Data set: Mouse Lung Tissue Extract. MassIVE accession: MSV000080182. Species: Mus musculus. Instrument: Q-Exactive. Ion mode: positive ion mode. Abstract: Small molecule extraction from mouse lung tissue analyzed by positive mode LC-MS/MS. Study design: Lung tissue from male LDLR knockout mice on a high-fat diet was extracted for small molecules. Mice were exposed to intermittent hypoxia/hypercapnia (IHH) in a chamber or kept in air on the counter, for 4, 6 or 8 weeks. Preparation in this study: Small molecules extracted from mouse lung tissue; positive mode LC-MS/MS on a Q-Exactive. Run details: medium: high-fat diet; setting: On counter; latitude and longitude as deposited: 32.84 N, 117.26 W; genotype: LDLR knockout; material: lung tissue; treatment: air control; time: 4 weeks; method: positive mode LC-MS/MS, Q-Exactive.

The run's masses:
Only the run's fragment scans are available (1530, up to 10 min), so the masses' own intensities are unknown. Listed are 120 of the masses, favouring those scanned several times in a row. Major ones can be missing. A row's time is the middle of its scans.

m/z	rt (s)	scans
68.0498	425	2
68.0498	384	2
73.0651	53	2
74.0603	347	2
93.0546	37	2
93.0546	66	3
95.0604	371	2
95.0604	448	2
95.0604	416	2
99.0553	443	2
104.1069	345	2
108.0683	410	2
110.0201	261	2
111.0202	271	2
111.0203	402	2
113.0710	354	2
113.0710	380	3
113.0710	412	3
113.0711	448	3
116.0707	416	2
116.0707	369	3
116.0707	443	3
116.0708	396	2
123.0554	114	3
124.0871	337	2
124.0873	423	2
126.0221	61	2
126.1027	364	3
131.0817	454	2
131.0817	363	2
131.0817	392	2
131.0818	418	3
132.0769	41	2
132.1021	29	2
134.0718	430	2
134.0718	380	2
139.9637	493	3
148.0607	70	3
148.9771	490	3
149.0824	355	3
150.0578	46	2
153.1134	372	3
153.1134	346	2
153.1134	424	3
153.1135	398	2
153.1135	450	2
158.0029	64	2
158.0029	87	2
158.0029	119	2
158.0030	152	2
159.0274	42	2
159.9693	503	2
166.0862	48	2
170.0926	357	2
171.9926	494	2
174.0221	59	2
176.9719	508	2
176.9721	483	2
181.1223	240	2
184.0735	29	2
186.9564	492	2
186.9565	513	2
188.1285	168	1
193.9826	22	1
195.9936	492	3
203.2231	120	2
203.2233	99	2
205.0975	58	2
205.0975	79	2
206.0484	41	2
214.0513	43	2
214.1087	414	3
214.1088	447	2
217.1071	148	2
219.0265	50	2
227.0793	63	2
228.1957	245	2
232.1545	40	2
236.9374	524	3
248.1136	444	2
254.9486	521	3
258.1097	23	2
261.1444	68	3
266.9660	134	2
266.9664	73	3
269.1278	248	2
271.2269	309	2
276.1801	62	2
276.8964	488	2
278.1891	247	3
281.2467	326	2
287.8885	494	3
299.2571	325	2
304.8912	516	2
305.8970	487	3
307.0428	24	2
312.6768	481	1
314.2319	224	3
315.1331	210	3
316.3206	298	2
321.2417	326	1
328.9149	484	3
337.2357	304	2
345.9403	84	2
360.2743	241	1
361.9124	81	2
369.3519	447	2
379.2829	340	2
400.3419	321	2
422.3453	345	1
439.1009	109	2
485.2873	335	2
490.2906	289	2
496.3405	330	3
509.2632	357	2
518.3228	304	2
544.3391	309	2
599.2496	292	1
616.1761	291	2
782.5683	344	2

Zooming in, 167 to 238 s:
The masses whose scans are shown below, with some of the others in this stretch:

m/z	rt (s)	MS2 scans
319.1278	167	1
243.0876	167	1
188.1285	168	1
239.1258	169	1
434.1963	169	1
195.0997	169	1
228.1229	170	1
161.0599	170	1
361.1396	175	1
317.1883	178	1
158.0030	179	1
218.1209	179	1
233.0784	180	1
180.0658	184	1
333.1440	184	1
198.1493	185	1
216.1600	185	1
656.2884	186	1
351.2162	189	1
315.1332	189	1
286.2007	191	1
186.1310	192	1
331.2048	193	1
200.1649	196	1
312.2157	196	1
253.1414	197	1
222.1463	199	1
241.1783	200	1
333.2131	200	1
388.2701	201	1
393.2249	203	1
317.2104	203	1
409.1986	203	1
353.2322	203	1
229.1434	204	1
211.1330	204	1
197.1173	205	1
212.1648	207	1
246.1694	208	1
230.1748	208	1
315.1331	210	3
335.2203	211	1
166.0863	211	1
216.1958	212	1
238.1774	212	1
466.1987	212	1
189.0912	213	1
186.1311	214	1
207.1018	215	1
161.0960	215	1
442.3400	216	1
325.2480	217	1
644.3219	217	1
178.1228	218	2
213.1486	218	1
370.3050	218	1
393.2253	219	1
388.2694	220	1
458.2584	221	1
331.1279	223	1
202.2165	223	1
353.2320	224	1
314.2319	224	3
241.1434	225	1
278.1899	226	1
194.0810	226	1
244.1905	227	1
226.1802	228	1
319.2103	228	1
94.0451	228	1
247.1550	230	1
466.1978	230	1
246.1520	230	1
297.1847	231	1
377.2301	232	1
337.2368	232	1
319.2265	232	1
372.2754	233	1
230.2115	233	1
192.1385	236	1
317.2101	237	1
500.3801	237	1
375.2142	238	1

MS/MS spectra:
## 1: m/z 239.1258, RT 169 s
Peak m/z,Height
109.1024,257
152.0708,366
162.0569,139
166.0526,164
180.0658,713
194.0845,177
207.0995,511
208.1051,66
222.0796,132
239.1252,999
The ion is C11H20NaO4+. A better scan would help confirm this.

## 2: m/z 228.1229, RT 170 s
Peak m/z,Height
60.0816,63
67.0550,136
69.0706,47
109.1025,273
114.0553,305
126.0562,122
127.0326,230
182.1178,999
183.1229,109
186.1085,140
Best ion formula, uncertain: C11H18NO4+. This ion alone may not settle the call. Confidence 0.50.
Peaks: m/z 67.0550 C5H7+ (C6H11NO4 lost) | m/z 69.0706 C5H9+ (C6H9NO4 lost) | m/z 182.1178 C10H16NO2+ (CH2O2 lost)

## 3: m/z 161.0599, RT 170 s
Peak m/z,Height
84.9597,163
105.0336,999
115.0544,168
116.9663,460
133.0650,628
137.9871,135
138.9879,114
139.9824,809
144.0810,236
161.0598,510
[M+H-H2O]+ of C10H10O3; best candidate, uncertain: 3-Benzoylpropionic acid, O=C(O)CCC(=O)c1ccccc1.

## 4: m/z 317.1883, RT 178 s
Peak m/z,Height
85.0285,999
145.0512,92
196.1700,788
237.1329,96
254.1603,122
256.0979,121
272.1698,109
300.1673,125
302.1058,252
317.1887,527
Ranked ion formulas (unconfirmed): C15H29N2O3S+ 0.25. By mass alone: 85.0285 C4H5O2+.

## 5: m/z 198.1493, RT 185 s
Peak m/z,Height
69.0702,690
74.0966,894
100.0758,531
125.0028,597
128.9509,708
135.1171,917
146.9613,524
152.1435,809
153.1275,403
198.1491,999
Best ion formula, uncertain: C11H20NO2+. Confidence 0.72.
Peaks: m/z 69.0702 C5H9+ (C6H11NO2 lost) | m/z 74.0966 C4H12N+ (C7H8O2 lost) | m/z 100.0758 C5H10NO+ (C6H10O lost) | m/z 135.1171 C10H15+ (CH5NO2 lost) | m/z 152.1435 C10H18N+ (CH2O2 lost) | m/z 153.1275 C10H17O+ (CH3NO lost) | m/z 198.1491 C11H20NO2+ (precursor)

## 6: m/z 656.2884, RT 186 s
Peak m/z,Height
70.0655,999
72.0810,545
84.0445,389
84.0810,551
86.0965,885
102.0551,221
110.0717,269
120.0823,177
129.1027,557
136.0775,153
By mass alone: 102.0551 C4H8NO2+, 86.0965 C5H12N+, 84.0810 C5H10N+, 84.0445 C4H6NO+, 72.0810 C4H10N+, 70.0655 C4H8N+. Often a marker: 86.0965 (leucine or isoleucine immonium), 84.0810 (lysine or pipecolate immonium), 84.0445 (glutamate or glutamine fragment); isomers are possible.

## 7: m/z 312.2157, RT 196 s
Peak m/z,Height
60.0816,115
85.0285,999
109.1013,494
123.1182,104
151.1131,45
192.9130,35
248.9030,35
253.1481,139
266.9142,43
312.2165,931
Best ion formula, uncertain: C17H30NO4+. Confidence 0.63.
Peaks: m/z 60.0816 C3H10N+ | m/z 85.0285 C4H5O2+ | m/z 109.1013 C8H13+ | m/z 312.2165 C17H30NO4+ (precursor)

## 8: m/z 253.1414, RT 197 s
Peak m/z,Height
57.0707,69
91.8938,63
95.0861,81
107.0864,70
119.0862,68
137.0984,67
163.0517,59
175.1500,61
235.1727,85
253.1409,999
Best ion formula, uncertain: C12H22NaO4+. This spectrum alone may not be enough to confirm it.

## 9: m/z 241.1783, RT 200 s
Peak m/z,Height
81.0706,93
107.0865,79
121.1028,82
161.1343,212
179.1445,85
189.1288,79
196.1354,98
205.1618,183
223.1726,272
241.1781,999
Best ion formula, uncertain: C12H26NaO3+. A better scan would help confirm this.

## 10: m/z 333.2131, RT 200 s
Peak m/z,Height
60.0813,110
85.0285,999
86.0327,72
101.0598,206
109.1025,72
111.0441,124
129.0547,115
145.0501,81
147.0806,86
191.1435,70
By mass alone: 85.0285 C4H5O2+, 60.0813 C3H10N+. Often a marker: 85.0285 (the acylcarnitine marker); isomers are possible.

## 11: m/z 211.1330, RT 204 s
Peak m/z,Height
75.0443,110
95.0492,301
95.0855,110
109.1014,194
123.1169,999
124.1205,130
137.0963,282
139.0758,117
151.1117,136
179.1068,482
The ion is C12H19O3+. Confidence 1.00.
Peaks: m/z 75.0443 C3H7O2+ (C9H12O lost) | m/z 95.0492 C6H7O+ (C6H12O2 lost) | m/z 95.0855 C7H11+ (C5H8O3 lost) | m/z 109.1014 C8H13+ (C4H6O3 lost) | m/z 123.1169 C9H15+ (C3H4O3 lost) | m/z 137.0963 C9H13O+ (C3H6O2 lost) | m/z 139.0758 C8H11O2+ (C4H8O lost) | m/z 151.1117 C10H15O+ (C2H4O2 lost) | m/z 179.1068 C11H15O2+ (CH4O lost)

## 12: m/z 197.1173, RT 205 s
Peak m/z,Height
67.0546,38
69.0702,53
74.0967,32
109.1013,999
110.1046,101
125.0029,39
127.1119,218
The ion is C11H17O3+. Confidence 0.94.
Peaks: m/z 69.0702 C5H9+ (C6H8O3 lost) | m/z 109.1013 C8H13+ (C3H4O3 lost) | m/z 127.1119 C8H15O+ (C3H2O2 lost)

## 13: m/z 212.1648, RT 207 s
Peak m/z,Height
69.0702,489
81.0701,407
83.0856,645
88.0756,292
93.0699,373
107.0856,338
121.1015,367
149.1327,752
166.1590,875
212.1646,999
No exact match. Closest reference: Dodecanedioic acid, O=C(O)CCCCCCCCCCC(=O)O ([M+H-H2O]+ 213.1485), shifted by -0.9840 (+HN -O). 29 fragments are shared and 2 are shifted. Ion formula C12H22NO2+. Reads as O replaced by NH (such as acid to amide). The link is tentative.
Peaks: m/z 69.0702 C5H9+ (C7H13NO2 lost) | m/z 81.0701 C6H9+ (C6H13NO2 lost) | m/z 83.0856 C6H11+ (C6H11NO2 lost) | m/z 88.0756 C4H10NO+ (C8H12O lost) | m/z 93.0699 C7H9+ (C5H13NO2 lost) | m/z 107.0856 C8H11+ (C4H11NO2 lost) | m/z 121.1015 C9H13+ (C3H9NO2 lost) | m/z 149.1327 C11H17+ (CH5NO2 lost) | m/z 166.1590 C11H20N+ (CH2O2 lost) | m/z 212.1646 C12H22NO2+ (precursor)

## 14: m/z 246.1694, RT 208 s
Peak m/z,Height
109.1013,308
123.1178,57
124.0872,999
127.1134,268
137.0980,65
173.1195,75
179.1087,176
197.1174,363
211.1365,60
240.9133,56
Ion C12H24NO4+, likely [M+NH4]+ of C12H20O4; structure open. Confidence 0.98.
Peaks: m/z 109.1013 C8H13+ (C4H11NO4 lost) | m/z 123.1178 C9H15+ (C3H9NO4 lost) | m/z 197.1174 C11H17O3+

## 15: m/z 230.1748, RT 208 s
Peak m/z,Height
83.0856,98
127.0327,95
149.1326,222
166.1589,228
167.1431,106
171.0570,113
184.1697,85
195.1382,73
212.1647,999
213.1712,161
Ion C12H24NO3+, likely [M+H]+ of C12H23NO3; structure open. Confidence 0.95.
Peaks: m/z 83.0856 C6H11+ (C6H13NO3 lost) | m/z 149.1326 C11H17+ | m/z 166.1589 C11H20N+ (CH2O2 + H2O lost) | m/z 167.1431 C11H19O+ (CH5NO2 lost) | m/z 184.1697 C11H22NO+ (CH2O2 lost) | m/z 195.1382 C12H19O2+ (H2O + NH3 lost) | m/z 212.1647 C12H22NO2+ (H2O lost)
Ranked candidates for C12H23NO3 [M+H]+: 0.21 12-amino-12-oxododecanoic acid, NC(=O)CCCCCCCCCCC(=O)O (in silico) | 0.79 something else

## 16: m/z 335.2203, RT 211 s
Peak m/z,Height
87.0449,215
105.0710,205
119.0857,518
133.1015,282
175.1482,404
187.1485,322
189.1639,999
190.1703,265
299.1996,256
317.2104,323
The ion is C20H31O4+. Confidence 1.00.
Peaks: m/z 87.0449 C4H7O2+ | m/z 105.0710 C8H9+ | m/z 119.0857 C9H11+ | m/z 133.1015 C10H13+ | m/z 175.1482 C13H19+ (C7H12O4 lost) | m/z 187.1485 C14H19+ (C6H12O4 lost) | m/z 189.1639 C14H21+ (C6H10O4 lost) | m/z 299.1996 C20H27O2+ (2 H2O lost) | m/z 317.2104 C20H29O3+ (H2O lost)

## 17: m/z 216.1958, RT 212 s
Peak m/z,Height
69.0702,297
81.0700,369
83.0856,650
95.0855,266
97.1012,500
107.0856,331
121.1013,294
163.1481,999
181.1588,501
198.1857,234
The ion is C12H26NO2+. Confidence 1.00.
Peaks: m/z 69.0702 C5H9+ (C7H17NO2 lost) | m/z 81.0700 C6H9+ | m/z 83.0856 C6H11+ (C6H15NO2 lost) | m/z 95.0855 C7H11+ | m/z 97.1012 C7H13+ (C5H13NO2 lost) | m/z 107.0856 C8H11+ | m/z 121.1013 C9H13+ | m/z 163.1481 C12H19+ (2 H2O + NH3 lost) | m/z 181.1588 C12H21O+ (H2O + NH3 lost) | m/z 198.1857 C12H24NO+ (H2O lost)

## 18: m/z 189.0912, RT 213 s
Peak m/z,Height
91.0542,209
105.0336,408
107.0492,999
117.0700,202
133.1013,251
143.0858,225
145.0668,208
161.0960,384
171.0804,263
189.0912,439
The ion is C12H13O2+. Confidence 0.99.
Peaks: m/z 91.0542 C7H7+ (C5H6O2 lost) | m/z 105.0336 C7H5O+ (C5H8O lost) | m/z 107.0492 C7H7O+ (C5H6O lost) | m/z 117.0700 C9H9+ (C3H4O2 lost) | m/z 133.1013 C10H13+ (C2O2 lost) | m/z 143.0858 C11H11+ (CH2O2 lost) | m/z 161.0960 C11H13O+ (CO lost) | m/z 171.0804 C12H11O+ (H2O lost) | m/z 189.0912 C12H13O2+ (precursor)

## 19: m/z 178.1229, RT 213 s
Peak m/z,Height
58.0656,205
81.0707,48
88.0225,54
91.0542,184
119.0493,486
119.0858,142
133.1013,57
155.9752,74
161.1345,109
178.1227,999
The ion is C11H16NO+. Confidence 1.00.
Peaks: m/z 58.0656 C3H8N+ (C8H8O lost) | m/z 81.0707 C6H9+ (C5H7NO lost) | m/z 91.0542 C7H7+ (C4H9NO lost) | m/z 119.0493 C8H7O+ (C3H9N lost) | m/z 119.0858 C9H11+ (C2H5NO lost) | m/z 133.1013 C10H13+ (CH3NO lost) | m/z 178.1227 C11H16NO+ (precursor)
Ranked candidates for C11H16NO [M]+: 0.08 (3-formylphenyl)methyl-trimethylazanium, C[N+](C)(C)Cc1cccc(C=O)c1 | 0.05 (2-formylphenyl)methyl-trimethylazanium, C[N+](C)(C)Cc1ccccc1C=O | 0.87 something else

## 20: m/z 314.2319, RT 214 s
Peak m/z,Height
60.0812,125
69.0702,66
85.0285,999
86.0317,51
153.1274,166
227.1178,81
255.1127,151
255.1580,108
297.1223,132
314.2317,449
[M+H]+ of CAR 10:1, C17H31NO4 (rule-based lipid annotation).
Peaks: m/z 60.0812 C3H10N+ | m/z 69.0702 C5H9+ | m/z 85.0285 C4H5O2+ | m/z 153.1274 C10H17O+ (C7H15NO3 lost) | m/z 255.1580 C14H23O4+ (C3H9N lost) | m/z 314.2317 C17H32NO4+ (precursor)

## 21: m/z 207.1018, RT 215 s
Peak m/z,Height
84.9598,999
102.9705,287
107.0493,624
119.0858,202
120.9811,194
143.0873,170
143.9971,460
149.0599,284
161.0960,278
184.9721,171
Mass differences fit CH2O2 to 161.0960. By mass alone: 119.0858 C9H11+.

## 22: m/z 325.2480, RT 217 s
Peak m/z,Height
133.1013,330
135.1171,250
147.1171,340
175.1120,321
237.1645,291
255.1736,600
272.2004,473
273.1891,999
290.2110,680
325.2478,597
Mass differences fit H2O + NH3 to 290.2110. By mass alone: 147.1171 C11H15+, 135.1171 C10H15+, 133.1013 C10H13+.

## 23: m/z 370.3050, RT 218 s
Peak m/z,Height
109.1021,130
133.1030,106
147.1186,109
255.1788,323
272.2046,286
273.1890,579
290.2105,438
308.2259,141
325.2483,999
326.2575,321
Mass differences fit C2H7N to 325.2483. By mass alone: 109.1021 C8H13+.

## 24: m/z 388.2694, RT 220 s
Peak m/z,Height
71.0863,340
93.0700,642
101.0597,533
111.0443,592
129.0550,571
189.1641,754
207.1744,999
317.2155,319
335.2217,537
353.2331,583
[M+NH4]+ of C20H34O6; best candidate, uncertain: 6,15-diketo-13,14-dihydroprostaglandinf1alpha, CCCCCC(=O)CCC1C(O)CC(O)C1CC(=O)CCCCC(=O)O. Confidence 0.62.
Peaks: m/z 71.0863 C5H11+ | m/z 93.0700 C7H9+ | m/z 101.0597 C5H9O2+ | m/z 111.0443 C6H7O2+ | m/z 129.0550 C6H9O3+ | m/z 189.1641 C14H21+ | m/z 207.1744 C14H23O+ (C6H15NO5 lost) | m/z 335.2217 C20H31O4+ (2 H2O + NH3 lost) | m/z 353.2331 C20H33O5+ (H2O + NH3 lost)
Ranked candidates for C20H34O6 [M+NH4]+: 0.62 6,15-diketo-13,14-dihydroprostaglandinf1alpha, CCCCCC(=O)CCC1C(O)CC(O)C1CC(=O)CCCCC(=O)O | 0.38 something else

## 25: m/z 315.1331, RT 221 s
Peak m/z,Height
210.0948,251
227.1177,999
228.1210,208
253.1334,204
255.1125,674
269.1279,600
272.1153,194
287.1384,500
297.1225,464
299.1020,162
Ion C17H19N2O4+, likely [M+H]+ of C17H18N2O4; structure open. Confidence 0.95.
Peaks: m/z 227.1177 C14H15N2O+ (C3H4O3 lost) | m/z 253.1334 C16H17N2O+ (CH2O3 lost) | m/z 255.1125 C15H15N2O2+ (C2H4O2 lost) | m/z 269.1279 C16H17N2O2+ (CH2O2 lost) | m/z 272.1153 C15H16N2O3+• | m/z 287.1384 C16H19N2O3+ (CO lost) | m/z 297.1225 C17H17N2O3+ (H2O lost) | m/z 299.1020 C16H15N2O4+ (CH4 lost)
Ranked candidates for C17H18N2O4 [M+H]+: 0.18 C=CC1=C(C)C(=O)NC1=Cc1[nH]c(C=O)c(CCC(=O)O)c1C | 0.09 C=CC1=C(C)C(=Cc2[nH]c(C=O)c(CCC(=O)O)c2C)NC1=O | 0.73 something else

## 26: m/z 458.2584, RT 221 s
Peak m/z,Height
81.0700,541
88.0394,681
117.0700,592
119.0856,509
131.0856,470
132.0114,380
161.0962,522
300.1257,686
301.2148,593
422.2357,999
Ion C23H40NO6S+, likely [M+H]+ of C23H39NO6S; structure open. Confidence 0.77.
Peaks: m/z 81.0700 C6H9+ | m/z 88.0394 C3H6NO2+ | m/z 117.0700 C9H9+ | m/z 119.0856 C9H11+ | m/z 131.0856 C10H11+ | m/z 132.0114 C4H6NO2S+ | m/z 161.0962 C11H13O+ | m/z 300.1257 C14H22NO4S+ (C9H18O2 lost) | m/z 301.2148 C20H29O2+ | m/z 422.2357 C23H36NO4S+ (2 H2O lost)
Ranked candidates for C23H39NO6S [M+H]+: 0.16 CCCCCC=CCC(O)C(C=CC(O)CC=CCCCC(=O)O)SCC(N)C(=O)O (in silico) | 0.13 eLTB3, CCCCCC=CCC(O)CC=CC=CC(SCC(N)C(=O)O)C(O)CCCC(=O)O | 0.71 something else

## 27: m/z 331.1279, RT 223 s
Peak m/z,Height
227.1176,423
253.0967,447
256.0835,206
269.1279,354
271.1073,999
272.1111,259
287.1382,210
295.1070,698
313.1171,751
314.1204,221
Ion C17H19N2O5+, likely [M+H]+ of C17H18N2O5; structure open. Confidence 0.98.
Peaks: m/z 227.1176 C14H15N2O+ (C3H4O4 lost) | m/z 253.0967 C15H13N2O2+ (C2H6O3 lost) | m/z 256.0835 C14H12N2O3+• | m/z 269.1279 C16H17N2O2+ (CH2O3 lost) | m/z 271.1073 C15H15N2O3+ (C2H4O2 lost) | m/z 287.1382 C16H19N2O3+ (CO2 lost) | m/z 295.1070 C17H15N2O3+ (2 H2O lost) | m/z 313.1171 C17H17N2O4+ (H2O lost)
Ranked candidates for C17H18N2O5 [M+H]+: 0.11 CC(=O)Nc1cccc(C2C(C(=O)O)=C(C)NC(C)=C2C(=O)O)c1 (in silico) | 0.89 something else

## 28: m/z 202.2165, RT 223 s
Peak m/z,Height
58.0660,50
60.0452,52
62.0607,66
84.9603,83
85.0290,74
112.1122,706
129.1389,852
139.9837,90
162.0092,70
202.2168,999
Best ion formula, uncertain: C12H28NO+. Some main peaks are unassigned, so the spectrum may be mixed.

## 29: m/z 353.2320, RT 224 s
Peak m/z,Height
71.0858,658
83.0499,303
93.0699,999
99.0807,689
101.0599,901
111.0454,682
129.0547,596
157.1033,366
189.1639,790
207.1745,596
Appears at about the same time as scan 24, and the two masses fit one molecule, C20H34O6, as [M+NH4]+ there and [M+H-H2O]+ here. So this ion is probably C20H33O5+.
Peaks: m/z 71.0858 C5H11+ | m/z 83.0499 C5H7O+ | m/z 93.0699 C7H9+ | m/z 99.0807 C6H11O+ | m/z 101.0599 C5H9O2+ | m/z 129.0547 C6H9O3+ | m/z 189.1639 C14H21+ (C6H12O5 lost) | m/z 207.1745 C14H23O+ (C6H10O4 lost)
Ranked candidates for C20H34O6 [M+H-H2O]+: 0.22 6,15-diketo-13,14-dihydroprostaglandinf1alpha, CCCCCC(=O)CCC1C(O)CC(O)C1CC(=O)CCCCC(=O)O | 0.78 something else

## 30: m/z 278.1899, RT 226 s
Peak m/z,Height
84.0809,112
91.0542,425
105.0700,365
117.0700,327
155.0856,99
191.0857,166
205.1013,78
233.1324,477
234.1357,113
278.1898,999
[M+H]+ of Amitriptyline (C20H23N); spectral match. CN(C)CCC=C1c2ccccc2CCc2ccccc21 A positional isomer or stereoisomer could give the same spectrum.
Peaks: m/z 84.0809 C5H10N+ (C15H14 lost) | m/z 91.0542 C7H7+ benzyl/tropylium | m/z 105.0700 C8H9+ (C12H15N lost) | m/z 117.0700 C9H9+ (C11H15N lost) | m/z 155.0856 C12H11+ (C8H13N lost) | m/z 191.0857 C15H11+ (C5H13N lost) | m/z 205.1013 C16H13+ (*C=C1c2ccccc2CCc2ccccc21) | m/z 233.1324 C18H17+ (C2H7N lost) | m/z 278.1898 C20H24N+ (precursor)

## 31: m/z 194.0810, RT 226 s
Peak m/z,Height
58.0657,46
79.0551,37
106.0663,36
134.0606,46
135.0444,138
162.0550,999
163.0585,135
Ion C10H12NO3+, likely [M+H]+ of C10H11NO3; structure open. Confidence 0.85.
Peaks: m/z 58.0657 C3H8N+ (C7H4O3 lost) | m/z 134.0606 C8H8NO+ (C2H4O2 lost) | m/z 135.0444 C8H7O2+ (C2H5NO lost) | m/z 162.0550 C9H8NO2+ (CH4O lost)

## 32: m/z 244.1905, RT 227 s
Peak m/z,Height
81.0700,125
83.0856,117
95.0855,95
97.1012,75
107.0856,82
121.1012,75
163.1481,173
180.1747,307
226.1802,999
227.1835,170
Ion C13H26NO3+, likely [M+H]+ of C13H25NO3; structure open. Confidence 0.97. Class: Fatty Acyls.
Peaks: m/z 81.0700 C6H9+ (C7H17NO3 lost) | m/z 83.0856 C6H11+ (C7H15NO3 lost) | m/z 95.0855 C7H11+ (C6H15NO3 lost) | m/z 97.1012 C7H13+ (C6H13NO3 lost) | m/z 107.0856 C8H11+ | m/z 121.1012 C9H13+ | m/z 163.1481 C12H19+ | m/z 180.1747 C12H22N+ (CH2O2 + H2O lost) | m/z 226.1802 C13H24NO2+ (H2O lost)
Ranked candidates for C13H25NO3 [M+H]+: 0.21 13-amino-13-oxotridecanoic acid, NC(=O)CCCCCCCCCCCC(=O)O (in silico) | 0.79 something else

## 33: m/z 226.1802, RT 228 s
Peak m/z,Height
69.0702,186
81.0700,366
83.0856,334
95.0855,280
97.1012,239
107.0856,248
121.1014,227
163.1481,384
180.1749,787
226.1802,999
Appears at about the same time as scan 32, and together they fit one molecule, C13H25NO3, as [M+H]+ there and [M+H-H2O]+ here. The ion is then C13H24NO2+.
Peaks: m/z 69.0702 C5H9+ (C8H15NO2 lost) | m/z 81.0700 C6H9+ (C7H15NO2 lost) | m/z 83.0856 C6H11+ (C7H13NO2 lost) | m/z 95.0855 C7H11+ (C6H13NO2 lost) | m/z 97.1012 C7H13+ (C6H11NO2 lost) | m/z 107.0856 C8H11+ (C5H13NO2 lost) | m/z 121.1014 C9H13+ (C4H11NO2 lost) | m/z 163.1481 C12H19+ (CH5NO2 lost) | m/z 180.1749 C12H22N+ (CH2O2 lost) | m/z 226.1802 C13H24NO2+ (precursor)

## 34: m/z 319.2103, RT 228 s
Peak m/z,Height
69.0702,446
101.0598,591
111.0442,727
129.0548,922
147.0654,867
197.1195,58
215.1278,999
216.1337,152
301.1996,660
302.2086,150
Ion C16H31O6+, likely [M+H]+ of C16H30O6; structure open. Confidence 0.99. Class: Fatty Acyls.
Peaks: m/z 69.0702 C5H9+ | m/z 101.0598 C5H9O2+ | m/z 111.0442 C6H7O2+ | m/z 129.0548 C6H9O3+ (C10H22O3 lost) | m/z 147.0654 C6H11O4+ (C10H20O2 lost) | m/z 215.1278 C11H19O4+ (C5H12O2 lost) | m/z 301.1996 C16H29O5+ (H2O lost)
Ranked candidates for C16H30O6 [M+H]+: 0.21 bis(3-hydroxy-2,2-dimethylpropyl) hexanedioate, CC(C)(CO)COC(=O)CCCCC(=O)OCC(C)(C)CO | 0.05 bis(5-hydroxypentyl) hexanedioate, O=C(CCCCC(=O)OCCCCCO)OCCCCCO | 0.74 something else

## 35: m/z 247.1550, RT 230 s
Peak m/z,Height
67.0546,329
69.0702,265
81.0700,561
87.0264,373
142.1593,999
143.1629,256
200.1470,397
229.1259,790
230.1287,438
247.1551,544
[M+H]+ of C12H23NO2S; best candidate, uncertain: 2-octyl-1,3-thiazolidine-4-carboxylic acid, CCCCCCCCC1NC(C(=O)O)CS1. The selected precursor is its M+1 isotope peak. Confidence 0.60.

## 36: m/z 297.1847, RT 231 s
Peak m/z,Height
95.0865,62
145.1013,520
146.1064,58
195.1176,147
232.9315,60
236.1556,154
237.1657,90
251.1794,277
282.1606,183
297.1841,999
The ion is C20H25O2+. Confidence 1.00.
Peaks: m/z 95.0865 C7H11+ | m/z 145.1013 C11H13+ (C9H12O2 lost) | m/z 195.1176 C15H15+ (C5H10O2 lost) | m/z 236.1556 C18H20+• | m/z 251.1794 C19H23+ (CH2O2 lost) | m/z 282.1606 C19H22O2+• | m/z 297.1841 C20H25O2+ (precursor)

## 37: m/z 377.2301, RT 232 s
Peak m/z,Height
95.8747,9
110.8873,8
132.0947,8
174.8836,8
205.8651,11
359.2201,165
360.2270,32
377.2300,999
Ion C20H34NaO5+, likely [M+Na]+ of C20H34O5; structure open. Confidence 0.92.
Peaks: m/z 359.2201 C20H32NaO4+ (H2O lost) | m/z 360.2270 C20H33NaO4+• | m/z 377.2300 C20H34NaO5+ (precursor)
Ranked candidates for C20H34O5 [M+Na]+: 0.48 dinoprost, CCCCCC(O)C=CC1C(O)CC(O)C1CC=CCCCC(=O)O | 0.11 alprostadil, CCCCCC(O)C=CC1C(O)CC(=O)C1CCCCCCC(=O)O | 0.05 PGD1, CCCCCC(O)C=CC1C(=O)CC(O)C1CCCCCCC(=O)O | 0.36 something else

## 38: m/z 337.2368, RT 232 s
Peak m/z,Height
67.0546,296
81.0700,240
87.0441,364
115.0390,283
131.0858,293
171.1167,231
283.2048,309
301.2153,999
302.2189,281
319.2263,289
The ion is C20H33O4+. Confidence 1.00.
Peaks: m/z 67.0546 C5H7+ | m/z 81.0700 C6H9+ | m/z 87.0441 C4H7O2+ | m/z 115.0390 C5H7O3+ | m/z 131.0858 C10H11+ | m/z 171.1167 C13H15+ | m/z 283.2048 C20H27O+ (3 H2O lost) | m/z 301.2153 C20H29O2+ (2 H2O lost) | m/z 319.2263 C20H31O3+ (H2O lost)

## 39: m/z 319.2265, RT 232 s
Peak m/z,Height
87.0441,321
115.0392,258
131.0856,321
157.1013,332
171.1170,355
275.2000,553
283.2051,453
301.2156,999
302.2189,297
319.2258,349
The ion is C20H31O3+. Confidence 1.00.
Peaks: m/z 87.0441 C4H7O2+ | m/z 115.0392 C5H7O3+ | m/z 131.0856 C10H11+ (C10H20O3 lost) | m/z 157.1013 C12H13+ (C8H18O3 lost) | m/z 171.1170 C13H15+ (C7H16O3 lost) | m/z 275.2000 C18H27O2+ (C2H4O lost) | m/z 283.2051 C20H27O+ (2 H2O lost) | m/z 301.2156 C20H29O2+ (H2O lost) | m/z 319.2258 C20H31O3+ (precursor)

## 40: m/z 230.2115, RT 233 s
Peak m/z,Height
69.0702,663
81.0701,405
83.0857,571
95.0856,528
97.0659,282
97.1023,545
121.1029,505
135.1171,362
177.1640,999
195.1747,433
The ion is C13H28NO2+. Confidence 0.99.
Peaks: m/z 69.0702 C5H9+ (C8H19NO2 lost) | m/z 81.0701 C6H9+ | m/z 83.0857 C6H11+ (C7H17NO2 lost) | m/z 95.0856 C7H11+ | m/z 97.0659 C6H9O+ | m/z 97.1023 C7H13+ (C6H15NO2 lost) | m/z 135.1171 C10H15+ | m/z 177.1640 C13H21+ (2 H2O + NH3 lost) | m/z 195.1747 C13H23O+ (H2O + NH3 lost)

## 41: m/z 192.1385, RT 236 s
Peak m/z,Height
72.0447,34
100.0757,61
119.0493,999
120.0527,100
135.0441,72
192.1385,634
The ion is C12H18NO+. Confidence 1.00.
Peaks: m/z 100.0757 C5H10NO+ (C7H8 lost) | m/z 119.0493 C8H7O+ (C4H11N lost) | m/z 192.1385 C12H18NO+ (precursor)

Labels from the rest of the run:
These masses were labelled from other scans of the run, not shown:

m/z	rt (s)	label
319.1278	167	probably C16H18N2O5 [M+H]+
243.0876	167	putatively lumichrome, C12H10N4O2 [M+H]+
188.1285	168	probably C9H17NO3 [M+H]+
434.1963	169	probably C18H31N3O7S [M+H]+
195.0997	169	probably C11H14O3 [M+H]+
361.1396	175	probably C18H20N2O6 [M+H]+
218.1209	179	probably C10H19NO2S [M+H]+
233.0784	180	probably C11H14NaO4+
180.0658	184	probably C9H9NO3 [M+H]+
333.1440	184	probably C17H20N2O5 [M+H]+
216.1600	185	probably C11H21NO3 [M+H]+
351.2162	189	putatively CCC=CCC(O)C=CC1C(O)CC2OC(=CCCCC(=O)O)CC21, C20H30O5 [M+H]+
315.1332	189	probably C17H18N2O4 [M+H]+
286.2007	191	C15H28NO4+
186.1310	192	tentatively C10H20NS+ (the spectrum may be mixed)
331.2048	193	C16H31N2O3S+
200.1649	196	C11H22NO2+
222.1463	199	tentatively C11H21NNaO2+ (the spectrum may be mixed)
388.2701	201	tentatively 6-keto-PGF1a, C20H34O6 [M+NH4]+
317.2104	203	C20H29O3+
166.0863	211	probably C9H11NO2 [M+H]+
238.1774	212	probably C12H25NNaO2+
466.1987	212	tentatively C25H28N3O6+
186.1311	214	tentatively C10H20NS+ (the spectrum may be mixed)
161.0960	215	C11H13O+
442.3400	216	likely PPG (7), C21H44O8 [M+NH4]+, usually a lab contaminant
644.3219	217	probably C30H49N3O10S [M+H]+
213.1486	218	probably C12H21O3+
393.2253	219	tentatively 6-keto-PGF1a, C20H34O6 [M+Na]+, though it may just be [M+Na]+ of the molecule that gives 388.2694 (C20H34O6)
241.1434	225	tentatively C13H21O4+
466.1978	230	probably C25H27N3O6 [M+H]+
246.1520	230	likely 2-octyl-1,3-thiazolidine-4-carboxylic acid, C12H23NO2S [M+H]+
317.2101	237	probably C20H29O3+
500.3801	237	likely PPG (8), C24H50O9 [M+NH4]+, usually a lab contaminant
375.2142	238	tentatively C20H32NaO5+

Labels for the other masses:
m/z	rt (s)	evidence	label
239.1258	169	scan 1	probably C11H20NaO4+
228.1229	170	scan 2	tentatively C11H18NO4+
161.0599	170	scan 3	tentatively 3-Benzoylpropionic acid, C10H10O3 [M+H-H2O]+
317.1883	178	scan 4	not assigned
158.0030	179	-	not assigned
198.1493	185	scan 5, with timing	probably [M+H-H2O]+ of the molecule that gives 216.1600 (C11H21NO3)
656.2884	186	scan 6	not assigned
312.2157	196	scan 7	tentatively C17H30NO4+
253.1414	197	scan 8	tentatively C12H22NaO4+
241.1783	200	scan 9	tentatively C12H26NaO3+
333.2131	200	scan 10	not assigned
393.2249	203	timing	probably [M+Na]+ of the molecule that gives 388.2701 (tentatively 6-keto-PGF1a)
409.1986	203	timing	probably [M+K]+ of the molecule that gives 388.2701 (tentatively 6-keto-PGF1a)
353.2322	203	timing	probably [M+H-H2O]+ of the molecule that gives 388.2701 (tentatively 6-keto-PGF1a)
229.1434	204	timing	probably [M+H]+ of the molecule that gives 246.1694 (C12H20O4)
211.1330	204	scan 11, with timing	probably [M+H-H2O]+ of the molecule that gives 246.1694 (C12H20O4)
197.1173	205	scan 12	C11H17O3+
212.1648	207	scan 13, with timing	probably [M+H-H2O]+ of the molecule that gives 230.1748 (C12H23NO3)
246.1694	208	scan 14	probably C12H20O4 [M+NH4]+
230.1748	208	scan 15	probably C12H23NO3 [M+H]+
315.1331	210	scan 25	probably C17H18N2O4 [M+H]+
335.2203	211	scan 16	C20H31O4+
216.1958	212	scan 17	C12H26NO2+
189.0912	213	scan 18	C12H13O2+
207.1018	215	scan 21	not assigned
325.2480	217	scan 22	not assigned
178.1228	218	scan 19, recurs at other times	C11H16NO+ (perhaps background, or a peak's tail)
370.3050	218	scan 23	not assigned
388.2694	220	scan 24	tentatively 6,15-diketo-13,14-dihydroprostaglandinf1alpha, C20H34O6 [M+NH4]+
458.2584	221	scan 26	probably C23H39NO6S [M+H]+
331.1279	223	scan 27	probably C17H18N2O5 [M+H]+
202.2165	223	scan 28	tentatively C12H28NO+ (the spectrum may be mixed)
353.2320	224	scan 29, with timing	probably [M+H-H2O]+ of the molecule that gives 388.2694 (C20H34O6)
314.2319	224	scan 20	CAR 10:1, C17H31NO4 [M+H]+
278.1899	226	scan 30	putatively Amitriptyline, C20H23N [M+H]+
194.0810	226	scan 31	probably C10H11NO3 [M+H]+
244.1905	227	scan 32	probably C13H25NO3 [M+H]+
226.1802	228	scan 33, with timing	probably [M+H-H2O]+ of the molecule that gives 244.1905 (C13H25NO3)
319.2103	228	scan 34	probably C16H30O6 [M+H]+
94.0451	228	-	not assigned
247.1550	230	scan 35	perhaps an isotope peak of C12H24NO2S+
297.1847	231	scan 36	C20H25O2+
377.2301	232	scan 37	probably C20H34O5 [M+Na]+
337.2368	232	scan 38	C20H33O4+
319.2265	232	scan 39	C20H31O3+
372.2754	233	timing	probably [M+NH4]+ of the molecule that gives 377.2301 (C20H34O5)
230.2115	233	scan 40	C13H28NO2+
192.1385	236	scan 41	C12H18NO+

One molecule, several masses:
- At 185 s, 2 masses probably come from one molecule, C11H21NO3: 216.1600 [M+H]+ and 198.1493 [M+H-H2O]+.
- At 201 s, 4 masses probably come from one molecule, tentatively 6-keto-PGF1a (C20H34O6): 388.2701 [M+NH4]+, 393.2249 [M+Na]+, 409.1986 [M+K]+ and 353.2322 [M+H-H2O]+.
- At 208 s, 3 masses probably come from one molecule, C12H20O4: 246.1694 [M+NH4]+, 229.1434 [M+H]+ and 211.1330 [M+H-H2O]+.
- At 208 s, 2 masses probably come from one molecule, C12H23NO3: 230.1748 [M+H]+ and 212.1648 [M+H-H2O]+.
- At 220 s, 2 masses probably come from one molecule, tentatively 6,15-diketo-13,14-dihydroprostaglandinf1alpha (C20H34O6): 388.2694 [M+NH4]+ and 353.2320 [M+H-H2O]+.
- At 227 s, 2 masses probably come from one molecule, C13H25NO3: 244.1905 [M+H]+ and 226.1802 [M+H-H2O]+.
- At 232 s, 2 masses probably come from one molecule, C20H34O5: 377.2301 [M+Na]+ and 372.2754 [M+NH4]+.